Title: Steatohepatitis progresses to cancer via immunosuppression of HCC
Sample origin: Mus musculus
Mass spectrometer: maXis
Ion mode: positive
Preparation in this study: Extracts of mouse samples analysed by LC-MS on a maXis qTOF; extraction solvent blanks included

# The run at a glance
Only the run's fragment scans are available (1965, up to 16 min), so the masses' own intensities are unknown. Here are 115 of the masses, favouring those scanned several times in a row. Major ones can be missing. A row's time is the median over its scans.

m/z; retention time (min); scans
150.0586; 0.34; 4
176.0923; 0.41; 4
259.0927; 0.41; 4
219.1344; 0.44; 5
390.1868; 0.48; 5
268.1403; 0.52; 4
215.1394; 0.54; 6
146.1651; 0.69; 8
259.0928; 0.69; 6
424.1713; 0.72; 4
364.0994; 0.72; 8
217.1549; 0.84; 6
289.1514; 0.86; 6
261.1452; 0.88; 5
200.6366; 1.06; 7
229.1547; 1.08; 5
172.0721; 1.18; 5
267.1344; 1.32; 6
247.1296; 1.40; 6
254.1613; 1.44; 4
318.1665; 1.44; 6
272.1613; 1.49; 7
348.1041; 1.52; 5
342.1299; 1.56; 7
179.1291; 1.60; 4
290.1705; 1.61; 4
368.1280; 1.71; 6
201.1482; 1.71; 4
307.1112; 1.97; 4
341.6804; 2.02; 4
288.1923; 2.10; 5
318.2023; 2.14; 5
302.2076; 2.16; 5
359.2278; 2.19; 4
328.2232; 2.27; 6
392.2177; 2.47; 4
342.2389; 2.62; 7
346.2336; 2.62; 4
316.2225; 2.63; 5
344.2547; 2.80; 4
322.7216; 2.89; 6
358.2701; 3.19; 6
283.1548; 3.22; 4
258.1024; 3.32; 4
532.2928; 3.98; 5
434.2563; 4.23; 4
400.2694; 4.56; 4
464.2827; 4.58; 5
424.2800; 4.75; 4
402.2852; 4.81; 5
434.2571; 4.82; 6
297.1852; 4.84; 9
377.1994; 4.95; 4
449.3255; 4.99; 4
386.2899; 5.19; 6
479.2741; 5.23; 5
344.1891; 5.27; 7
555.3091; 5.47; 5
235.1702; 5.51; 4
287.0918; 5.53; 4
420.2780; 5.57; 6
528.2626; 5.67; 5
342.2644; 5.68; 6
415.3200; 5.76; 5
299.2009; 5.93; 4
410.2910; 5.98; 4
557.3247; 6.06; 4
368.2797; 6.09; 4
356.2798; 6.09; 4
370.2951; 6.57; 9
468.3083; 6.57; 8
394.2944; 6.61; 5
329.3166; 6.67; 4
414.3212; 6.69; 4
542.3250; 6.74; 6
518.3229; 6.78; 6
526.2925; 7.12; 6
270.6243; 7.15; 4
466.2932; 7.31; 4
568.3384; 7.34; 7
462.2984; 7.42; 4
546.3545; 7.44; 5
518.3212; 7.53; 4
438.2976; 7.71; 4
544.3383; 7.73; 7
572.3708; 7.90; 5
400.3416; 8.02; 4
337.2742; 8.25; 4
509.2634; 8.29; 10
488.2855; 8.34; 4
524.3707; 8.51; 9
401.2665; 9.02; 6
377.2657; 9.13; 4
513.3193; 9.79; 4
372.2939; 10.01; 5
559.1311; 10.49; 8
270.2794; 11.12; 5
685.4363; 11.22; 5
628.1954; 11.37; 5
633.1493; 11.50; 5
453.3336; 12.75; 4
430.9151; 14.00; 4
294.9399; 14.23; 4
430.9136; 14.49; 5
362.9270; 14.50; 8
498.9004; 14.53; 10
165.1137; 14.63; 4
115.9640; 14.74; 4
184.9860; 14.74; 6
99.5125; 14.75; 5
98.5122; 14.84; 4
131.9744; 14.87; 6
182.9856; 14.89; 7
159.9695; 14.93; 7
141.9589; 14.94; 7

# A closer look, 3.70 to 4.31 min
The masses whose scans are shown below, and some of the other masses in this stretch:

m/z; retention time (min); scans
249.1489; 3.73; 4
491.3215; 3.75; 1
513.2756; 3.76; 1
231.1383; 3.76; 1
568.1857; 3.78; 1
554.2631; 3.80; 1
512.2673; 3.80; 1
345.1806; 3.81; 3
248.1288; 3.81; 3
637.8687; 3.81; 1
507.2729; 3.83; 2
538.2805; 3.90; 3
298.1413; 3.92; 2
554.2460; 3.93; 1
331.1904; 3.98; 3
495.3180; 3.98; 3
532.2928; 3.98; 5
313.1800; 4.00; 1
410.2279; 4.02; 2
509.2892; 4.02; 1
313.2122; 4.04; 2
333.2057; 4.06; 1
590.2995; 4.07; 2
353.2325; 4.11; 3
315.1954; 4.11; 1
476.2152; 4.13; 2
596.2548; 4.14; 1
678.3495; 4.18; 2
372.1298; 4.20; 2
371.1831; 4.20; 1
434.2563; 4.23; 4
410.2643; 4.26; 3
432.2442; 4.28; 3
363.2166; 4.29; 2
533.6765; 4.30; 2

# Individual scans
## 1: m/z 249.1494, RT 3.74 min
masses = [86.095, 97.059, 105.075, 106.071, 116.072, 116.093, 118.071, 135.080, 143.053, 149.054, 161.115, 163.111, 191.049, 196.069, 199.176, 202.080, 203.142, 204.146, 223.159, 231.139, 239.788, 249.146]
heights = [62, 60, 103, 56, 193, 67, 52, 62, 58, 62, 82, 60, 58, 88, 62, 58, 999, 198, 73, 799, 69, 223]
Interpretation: Ion C15H21O3+, likely [M+H]+ of C15H20O3; structure open. Estimated probability 0.80.
Peak formulas, by exact mass:
135.080: C9H11O+
163.111: C11H15O+ loss of C4H6O2
203.142: C14H19O+ loss of CH2O2
231.139: C15H19O2+ loss of H2O
249.146: C15H21O3+ (precursor)

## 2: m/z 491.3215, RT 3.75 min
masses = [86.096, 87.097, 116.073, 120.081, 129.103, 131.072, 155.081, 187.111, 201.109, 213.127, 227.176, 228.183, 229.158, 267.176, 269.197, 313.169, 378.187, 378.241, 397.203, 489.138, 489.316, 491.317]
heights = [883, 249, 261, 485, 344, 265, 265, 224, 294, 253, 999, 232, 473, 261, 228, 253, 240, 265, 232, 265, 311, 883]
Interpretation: Low-mass fragments fit 86.096 C5H12N+. Commonly read as 86.096 (leucine or isoleucine immonium), though other structures fit. No formula scored well. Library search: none.

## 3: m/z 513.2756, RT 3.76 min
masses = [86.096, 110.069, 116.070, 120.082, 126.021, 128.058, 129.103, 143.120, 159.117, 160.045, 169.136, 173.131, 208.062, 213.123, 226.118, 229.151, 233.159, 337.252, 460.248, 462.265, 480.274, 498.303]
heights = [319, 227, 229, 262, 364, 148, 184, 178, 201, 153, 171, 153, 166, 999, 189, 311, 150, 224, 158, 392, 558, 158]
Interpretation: Tentative composition C26H42NO7S+. What was isolated is the M+1 isotope of that ion.

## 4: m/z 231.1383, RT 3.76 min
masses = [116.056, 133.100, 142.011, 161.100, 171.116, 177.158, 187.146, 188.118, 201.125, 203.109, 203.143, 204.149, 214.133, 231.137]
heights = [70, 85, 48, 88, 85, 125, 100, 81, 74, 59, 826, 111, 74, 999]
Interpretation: Appears at about the same time as scan 1, and the two masses fit one molecule, C15H20O3, as [M+H]+ there and [M+H-H2O]+ here. The ion is then C15H19O2+.
Peak formulas, by exact mass:
133.100: C10H13+ loss of C5H6O2
171.116: C13H15+ loss of C2H4O2
201.125: C14H17O+ loss of CH2O
203.109: C13H15O2+ loss of C2H4
203.143: C14H19O+ loss of CO
231.137: C15H19O2+ (precursor)

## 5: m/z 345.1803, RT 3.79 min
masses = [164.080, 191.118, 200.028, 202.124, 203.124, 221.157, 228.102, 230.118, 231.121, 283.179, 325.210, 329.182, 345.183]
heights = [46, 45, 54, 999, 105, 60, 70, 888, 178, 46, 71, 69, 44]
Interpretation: Tentative composition C19H25N2O4+. Estimated probability 0.82.
Structure candidates for C19H24N2O4 [M+H]+, most likely first:
CC(C)C(NC(=O)C=Cc1ccccc1)C(=O)N1CCCC1C(=O)O (16%)
O=C(O)C1CCCN1C(=O)C1CCCN1C(=O)CCc1ccccc1 (in silico) (7%)
none of these (77%)
Peak formulas, by exact mass:
191.118: C11H15N2O+
202.124: C13H16NO+
228.102: C14H14NO2+
230.118: C14H16NO2+
283.179: C18H23N2O+ loss of CH2O3
345.183: C19H25N2O4+ (precursor)

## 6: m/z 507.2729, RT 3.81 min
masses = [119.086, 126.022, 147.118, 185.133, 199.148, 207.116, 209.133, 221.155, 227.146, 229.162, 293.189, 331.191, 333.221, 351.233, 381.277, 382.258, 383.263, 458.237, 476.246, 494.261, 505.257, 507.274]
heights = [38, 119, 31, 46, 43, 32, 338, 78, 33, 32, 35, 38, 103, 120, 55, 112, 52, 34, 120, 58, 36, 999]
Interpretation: Low-mass fragments fit 119.086 C9H11+. No formula scored well. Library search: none.

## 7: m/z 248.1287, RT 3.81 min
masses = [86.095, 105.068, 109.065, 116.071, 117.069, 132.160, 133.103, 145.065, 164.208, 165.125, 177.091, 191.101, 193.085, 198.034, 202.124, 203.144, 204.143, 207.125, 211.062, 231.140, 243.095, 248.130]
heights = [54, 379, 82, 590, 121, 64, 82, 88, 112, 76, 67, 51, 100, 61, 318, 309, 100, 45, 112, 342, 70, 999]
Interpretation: Ion C14H18NO3+, likely [M+H]+ of C14H17NO3; structure open.

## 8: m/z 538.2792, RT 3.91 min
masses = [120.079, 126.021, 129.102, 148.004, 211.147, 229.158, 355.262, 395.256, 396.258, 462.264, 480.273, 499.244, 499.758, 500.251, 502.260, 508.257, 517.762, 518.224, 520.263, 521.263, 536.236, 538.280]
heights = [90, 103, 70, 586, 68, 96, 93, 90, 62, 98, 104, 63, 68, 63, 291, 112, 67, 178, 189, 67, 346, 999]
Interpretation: Ion C26H45NNaO7S+, likely [M+Na]+ of C26H45NO7S; structure open. Estimated probability 0.92.
Peak formulas, by exact mass:
126.021: C2H8NO3S+
538.280: C26H45NNaO7S+ (precursor)

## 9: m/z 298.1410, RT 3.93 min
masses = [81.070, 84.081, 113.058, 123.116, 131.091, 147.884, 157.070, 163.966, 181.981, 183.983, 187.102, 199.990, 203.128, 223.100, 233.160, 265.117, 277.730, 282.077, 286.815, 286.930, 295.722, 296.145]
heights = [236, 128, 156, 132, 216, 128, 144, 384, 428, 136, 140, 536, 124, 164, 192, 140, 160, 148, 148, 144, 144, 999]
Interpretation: Low-mass fragments fit 84.081 C5H10N+. No formula scored well. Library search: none.

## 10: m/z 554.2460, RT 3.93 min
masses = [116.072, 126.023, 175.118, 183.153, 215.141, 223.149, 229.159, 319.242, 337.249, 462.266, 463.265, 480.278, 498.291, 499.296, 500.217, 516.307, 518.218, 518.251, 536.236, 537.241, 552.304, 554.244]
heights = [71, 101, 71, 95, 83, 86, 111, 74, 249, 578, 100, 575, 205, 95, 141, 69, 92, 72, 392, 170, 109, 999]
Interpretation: Precursor loses H2O to 536.236, 3 H2O to 500.217. Low-mass fragments fit 116.072 C5H10NO2+. No formula scored well. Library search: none.

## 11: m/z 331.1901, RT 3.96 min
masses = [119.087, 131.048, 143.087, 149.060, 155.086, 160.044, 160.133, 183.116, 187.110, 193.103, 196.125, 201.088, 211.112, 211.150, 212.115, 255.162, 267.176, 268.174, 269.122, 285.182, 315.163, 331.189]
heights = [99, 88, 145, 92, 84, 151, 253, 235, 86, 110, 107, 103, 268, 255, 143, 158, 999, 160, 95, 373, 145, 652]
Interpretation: Ion C20H27O4+, likely [M+H]+ of C20H26O4; structure open. Estimated probability 0.71.
Peak formulas, by exact mass:
119.087: C9H11+
131.048: C9H7O+
143.087: C11H11+
149.060: C9H9O2+
155.086: C12H11+
183.116: C14H15+
187.110: C13H15O+
211.112: C15H15O+
211.150: C16H19+
267.176: C19H23O+ loss of CH2O2 + H2O
285.182: C19H25O2+ loss of CH2O2
331.189: C20H27O4+ (precursor)

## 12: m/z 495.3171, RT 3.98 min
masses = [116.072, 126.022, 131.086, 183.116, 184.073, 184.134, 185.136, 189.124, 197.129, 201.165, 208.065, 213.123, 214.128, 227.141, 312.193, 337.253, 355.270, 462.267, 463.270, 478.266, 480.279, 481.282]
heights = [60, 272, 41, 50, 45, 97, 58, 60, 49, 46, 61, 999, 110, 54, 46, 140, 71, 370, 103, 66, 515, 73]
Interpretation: Tentative composition C25H43N4O6+. Estimated probability 0.62.
Peak formulas, by exact mass:
116.072: C5H10NO2+
131.086: C10H11+
183.116: C14H15+
184.134: C10H18NO2+
189.124: C8H17N2O3+
197.129: C10H17N2O2+
201.165: C15H21+
213.123: C10H17N2O3+
312.193: C15H26N3O4+

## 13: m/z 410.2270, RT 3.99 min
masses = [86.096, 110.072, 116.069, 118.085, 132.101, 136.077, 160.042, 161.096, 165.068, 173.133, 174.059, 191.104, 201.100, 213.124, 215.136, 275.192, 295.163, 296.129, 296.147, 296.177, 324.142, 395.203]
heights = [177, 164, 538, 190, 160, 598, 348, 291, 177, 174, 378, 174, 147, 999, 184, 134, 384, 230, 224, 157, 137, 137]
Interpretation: [M+H]+ of C20H31N3O6; a weak lead is CC(C)(C)OC(=O)N1CCCC1C(=O)N1CCCC1C(=O)N1CCCC1C(=O)O or something close to it. This scan alone may not settle the call. Estimated probability 0.50.
Peak formulas, by exact mass:
86.096: C5H12N+
118.085: C5H12NO2+
132.101: C6H14NO2+
136.077: C8H10NO+
161.096: C11H13O+
165.068: C13H9+
173.133: C13H17+
191.104: C7H15N2O4+
201.100: C12H13N2O+
213.124: C10H17N2O3+
295.163: C15H23N2O4+
296.129: C18H18NO3+
296.147: C15H22NO5+
296.177: C18H22N3O+
324.142: C16H22NO6+ loss of C4H10N2

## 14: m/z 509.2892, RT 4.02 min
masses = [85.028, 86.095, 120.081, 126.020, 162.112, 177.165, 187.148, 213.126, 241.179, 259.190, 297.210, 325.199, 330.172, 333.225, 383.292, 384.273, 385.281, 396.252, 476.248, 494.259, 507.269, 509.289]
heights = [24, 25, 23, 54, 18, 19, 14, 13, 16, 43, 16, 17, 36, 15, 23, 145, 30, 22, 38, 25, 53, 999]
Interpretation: Ion C23H45N2O8S+, likely [M+H]+ of C23H44N2O8S; structure open. Estimated probability 0.86.
Structure candidates for C23H44N2O8S [M+H]+, most likely first:
C[N+](C)(C)CC(CC(=O)[O-])OC(=O)CCCCCCCCCCCCC(=O)NCCS(=O)(=O)O (in silico) (21%)
none of these (79%)
Peak formulas, by exact mass:
85.028: C4H5O2+
86.095: C5H12N+
120.081: C8H10N+
126.020: C2H8NO3S+
162.112: C7H16NO3+
177.165: C13H21+
187.148: C14H19+
213.126: C15H17O+
241.179: C14H25O3+
259.190: C14H27O4+
330.172: C16H28NO4S+
383.292: C21H39N2O4+
384.273: C21H38NO5+
509.289: C23H45N2O8S+ (precursor)

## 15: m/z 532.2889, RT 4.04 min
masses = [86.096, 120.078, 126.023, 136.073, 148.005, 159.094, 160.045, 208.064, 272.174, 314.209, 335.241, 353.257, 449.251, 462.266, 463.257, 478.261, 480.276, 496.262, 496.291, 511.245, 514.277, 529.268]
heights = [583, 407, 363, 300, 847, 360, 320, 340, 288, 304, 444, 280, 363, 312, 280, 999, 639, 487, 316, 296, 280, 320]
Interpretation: Ion C26H46NO8S+, likely [M+H]+ of C26H45NO8S; structure open. Estimated probability 0.80. Likely class: Steroids and steroid derivatives. This scan alone may not settle the call.
Structure candidates for C26H45NO8S [M+H]+, most likely first:
CC(CCC(=O)NCCS(=O)(=O)O)C1CCC2C3C(O)CC4C(O)C(O)CCC4(C)C3CC(O)C12C (13%)
CC(CCC(=O)NCCS(=O)(=O)O)C1CCC2(O)C3C(O)CC4CC(O)CC(O)C4(C)C3CCC12C (7%)
CCC12CCC(O)CC1C(O)C(O)C1C3CCC(C(C)CCC(=O)NCCS(=O)(=O)O)C3C(O)CC12 (4%)
none of these (76%)
Peak formulas, by exact mass:
86.096: C5H12N+
126.023: C2H8NO3S+
148.005: C4H6NO3S+
208.064: C7H14NO4S+
449.251: C25H37O7+
478.261: C26H40NO5S+ loss of 3 H2O
514.277: C26H44NO7S+ loss of H2O

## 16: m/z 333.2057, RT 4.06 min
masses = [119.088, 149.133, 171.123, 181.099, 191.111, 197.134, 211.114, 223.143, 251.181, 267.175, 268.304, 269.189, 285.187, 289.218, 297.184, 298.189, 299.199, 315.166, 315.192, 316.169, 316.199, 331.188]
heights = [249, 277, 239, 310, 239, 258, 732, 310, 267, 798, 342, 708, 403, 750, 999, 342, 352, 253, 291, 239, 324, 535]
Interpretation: Ion C20H29O4+, likely [M+H]+ of C20H28O4; structure open.

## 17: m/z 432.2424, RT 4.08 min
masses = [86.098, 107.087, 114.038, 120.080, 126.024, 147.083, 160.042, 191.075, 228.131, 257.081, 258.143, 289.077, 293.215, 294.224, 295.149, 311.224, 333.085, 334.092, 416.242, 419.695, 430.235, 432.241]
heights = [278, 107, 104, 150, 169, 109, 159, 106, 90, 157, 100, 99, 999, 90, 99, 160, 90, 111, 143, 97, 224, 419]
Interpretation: Low-mass fragments fit 107.087 C8H11+, 86.098 C5H12N+. Commonly read as 86.098 (leucine or isoleucine immonium), though other structures fit. No formula scored well. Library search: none.

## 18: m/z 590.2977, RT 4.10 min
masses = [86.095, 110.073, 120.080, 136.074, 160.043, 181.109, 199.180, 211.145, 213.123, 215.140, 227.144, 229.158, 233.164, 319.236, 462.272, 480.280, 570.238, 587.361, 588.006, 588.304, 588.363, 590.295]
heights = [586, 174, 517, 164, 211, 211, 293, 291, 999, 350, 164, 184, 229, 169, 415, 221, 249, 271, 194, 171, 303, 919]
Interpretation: Low-mass fragments fit 86.095 C5H12N+. Commonly read as 86.095 (leucine or isoleucine immonium), though other structures fit. No formula scored well. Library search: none.

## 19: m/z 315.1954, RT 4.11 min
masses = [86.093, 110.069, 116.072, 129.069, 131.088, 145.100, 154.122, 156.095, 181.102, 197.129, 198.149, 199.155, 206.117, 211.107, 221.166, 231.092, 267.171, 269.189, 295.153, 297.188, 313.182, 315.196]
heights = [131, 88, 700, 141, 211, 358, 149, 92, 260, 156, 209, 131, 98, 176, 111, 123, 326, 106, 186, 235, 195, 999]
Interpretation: Ion formula C20H27O3+; adduct and structure open.

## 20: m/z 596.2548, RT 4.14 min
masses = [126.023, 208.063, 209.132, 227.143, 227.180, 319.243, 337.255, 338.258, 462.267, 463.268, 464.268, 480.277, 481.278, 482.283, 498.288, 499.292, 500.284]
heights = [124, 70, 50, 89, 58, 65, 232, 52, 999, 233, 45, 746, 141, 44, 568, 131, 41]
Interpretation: [M+H]+ of C26H45NO10S2; a weak lead is 3-Sulfocholyltaurine, CC(CCC(=O)NCCS(=O)(=O)O)C1CCC2C3C(O)CC4CC(OS(=O)(=O)O)CCC4(C)C3CC(O)C12C or something close to it. Estimated probability 0.52. Likely class: Steroids and steroid derivatives.
Structure candidates for C26H45NO10S2 [M+H]+, most likely first:
3-Sulfocholyltaurine, CC(CCC(=O)NCCS(=O)(=O)O)C1CCC2C3C(O)CC4CC(OS(=O)(=O)O)CCC4(C)C3CC(O)C12C (32%)
CC(CCC(=O)NCCS(=O)(=O)O)C1CCC2C3C(OS(=O)(=O)O)CC4CC(O)CCC4(C)C3CC(O)C12C (7%)
CC(CCC(=O)NCCS(=O)(=O)O)C1CCC2C3C(OS(=O)(=O)O)C(O)C4CC(O)CCC4(C)C3CCC12C (3%)
none of these (58%)
Peak formulas, by exact mass:
126.023: C2H8NO3S+
208.063: C7H14NO4S+
209.132: C16H17+
227.143: C16H19O+
227.180: C17H23+
498.288: C26H44NO6S+ loss of H2O4S

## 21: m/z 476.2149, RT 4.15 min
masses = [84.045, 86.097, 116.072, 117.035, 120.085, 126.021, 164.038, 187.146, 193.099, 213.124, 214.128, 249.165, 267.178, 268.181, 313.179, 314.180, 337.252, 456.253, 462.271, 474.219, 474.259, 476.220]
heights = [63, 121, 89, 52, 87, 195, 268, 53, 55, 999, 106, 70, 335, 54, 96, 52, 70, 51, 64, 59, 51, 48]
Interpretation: Low-mass fragments fit 116.072 C5H10NO2+, 86.097 C5H12N+, 84.045 C4H6NO+. No formula scored well. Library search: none.

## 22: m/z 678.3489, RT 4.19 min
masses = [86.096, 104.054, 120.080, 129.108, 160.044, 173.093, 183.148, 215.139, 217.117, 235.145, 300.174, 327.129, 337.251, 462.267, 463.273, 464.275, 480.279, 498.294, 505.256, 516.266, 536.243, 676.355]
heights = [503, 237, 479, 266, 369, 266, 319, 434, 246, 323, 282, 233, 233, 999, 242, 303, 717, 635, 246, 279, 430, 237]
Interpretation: [M+H]+ of C32H55NO12S; a weak lead is CC(CCC(=O)NCCS(=O)(=O)O)C1CCC2C3C(O)CC4CC(OC5OC(CO)C(O)C(O)C5O)CCC4(C)C3CC(O)C12C or something close to it. This scan alone may not settle the call. Estimated probability 0.51.
Structure candidates for C32H55NO12S [M+H]+, most likely first:
CC(CCC(=O)NCCS(=O)(=O)O)C1CCC2C3C(O)CC4CC(OC5OC(CO)C(O)C(O)C5O)CCC4(C)C3CC(O)C12C (10%)
none of these (90%)
Peak formulas, by exact mass:
86.096: C5H12N+
104.054: C4H10NS+
120.080: C8H10N+
160.044: C6H10NO2S+
300.174: C22H22N+
337.251: C24H33O+
462.267: C22H40NO9+
498.294: C22H44NO11+
516.266: C25H42NO8S+

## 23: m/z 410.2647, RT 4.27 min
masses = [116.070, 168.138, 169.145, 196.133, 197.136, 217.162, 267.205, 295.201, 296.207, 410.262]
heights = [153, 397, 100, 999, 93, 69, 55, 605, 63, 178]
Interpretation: Ion C21H36N3O5+, likely [M+H]+ of C21H35N3O5; structure open. Estimated probability 0.95. Likely class: Carboxylic acids and derivatives.
Peak formulas, by exact mass:
116.070: C5H10NO2+
168.138: C10H18NO+
196.133: C11H18NO2+
267.205: C15H27N2O2+
295.201: C16H27N2O3+
410.262: C21H36N3O5+ (precursor)

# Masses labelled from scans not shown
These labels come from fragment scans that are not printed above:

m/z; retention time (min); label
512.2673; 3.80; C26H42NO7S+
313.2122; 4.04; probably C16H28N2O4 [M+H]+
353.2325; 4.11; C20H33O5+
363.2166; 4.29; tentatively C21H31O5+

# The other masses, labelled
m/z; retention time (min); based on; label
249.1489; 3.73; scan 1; probably C15H20O3 [M+H]+
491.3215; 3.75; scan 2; unknown
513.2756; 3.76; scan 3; perhaps an isotope peak of C26H42NO7S+
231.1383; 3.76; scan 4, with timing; probably [M+H-H2O]+ of the molecule that gives 249.1489 (C15H20O3)
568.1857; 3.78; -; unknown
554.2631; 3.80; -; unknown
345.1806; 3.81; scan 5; tentatively C19H25N2O4+
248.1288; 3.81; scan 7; probably C14H17NO3 [M+H]+
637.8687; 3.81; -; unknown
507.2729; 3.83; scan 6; unknown
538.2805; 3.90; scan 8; probably C26H45NO7S [M+Na]+
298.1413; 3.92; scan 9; unknown
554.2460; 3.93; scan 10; unknown
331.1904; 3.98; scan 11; probably C20H26O4 [M+H]+
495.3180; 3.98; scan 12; tentatively C25H43N4O6+
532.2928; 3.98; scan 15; probably C26H45NO8S [M+H]+
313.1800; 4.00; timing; probably [M+H-H2O]+ of the molecule that gives 331.1904 (C20H26O4)
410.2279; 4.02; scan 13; tentatively CC(C)(C)OC(=O)N1CCCC1C(=O)N1CCCC1C(=O)N1CCCC1C(=O)O or an isomer, C20H31N3O6 [M+H]+
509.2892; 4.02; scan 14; probably C23H44N2O8S [M+H]+
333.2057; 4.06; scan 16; probably C20H28O4 [M+H]+
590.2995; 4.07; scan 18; unknown
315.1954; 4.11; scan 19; probably C20H27O3+
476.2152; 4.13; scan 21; unknown
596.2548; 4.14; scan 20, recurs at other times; tentatively 3-Sulfocholyltaurine or an isomer, C26H45NO10S2 [M+H]+ (perhaps background, or a peak's tail)
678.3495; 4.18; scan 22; tentatively CC(CCC(=O)NCCS(=O)(=O)O)C1CCC2C3C(O)CC4CC(OC5OC(CO)C(O)C(O)C5O)CCC4(C)C3CC(O)C12C or an isomer, C32H55NO12S [M+H]+
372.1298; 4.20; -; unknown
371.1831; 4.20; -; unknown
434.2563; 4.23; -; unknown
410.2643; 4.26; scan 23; probably C21H35N3O5 [M+H]+
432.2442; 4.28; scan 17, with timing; probably [M+Na]+ of the molecule that gives 410.2643 (C21H35N3O5)
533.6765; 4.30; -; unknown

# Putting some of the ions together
- At 3.73 min, 2 masses probably come from one molecule, C15H20O3: 249.1489 [M+H]+ and 231.1383 [M+H-H2O]+.
- At 3.98 min, 2 masses probably come from one molecule, C20H26O4: 331.1904 [M+H]+ and 313.1800 [M+H-H2O]+.
- At 4.26 min, 2 masses probably come from one molecule, C21H35N3O5: 410.2643 [M+H]+ and 432.2442 [M+Na]+.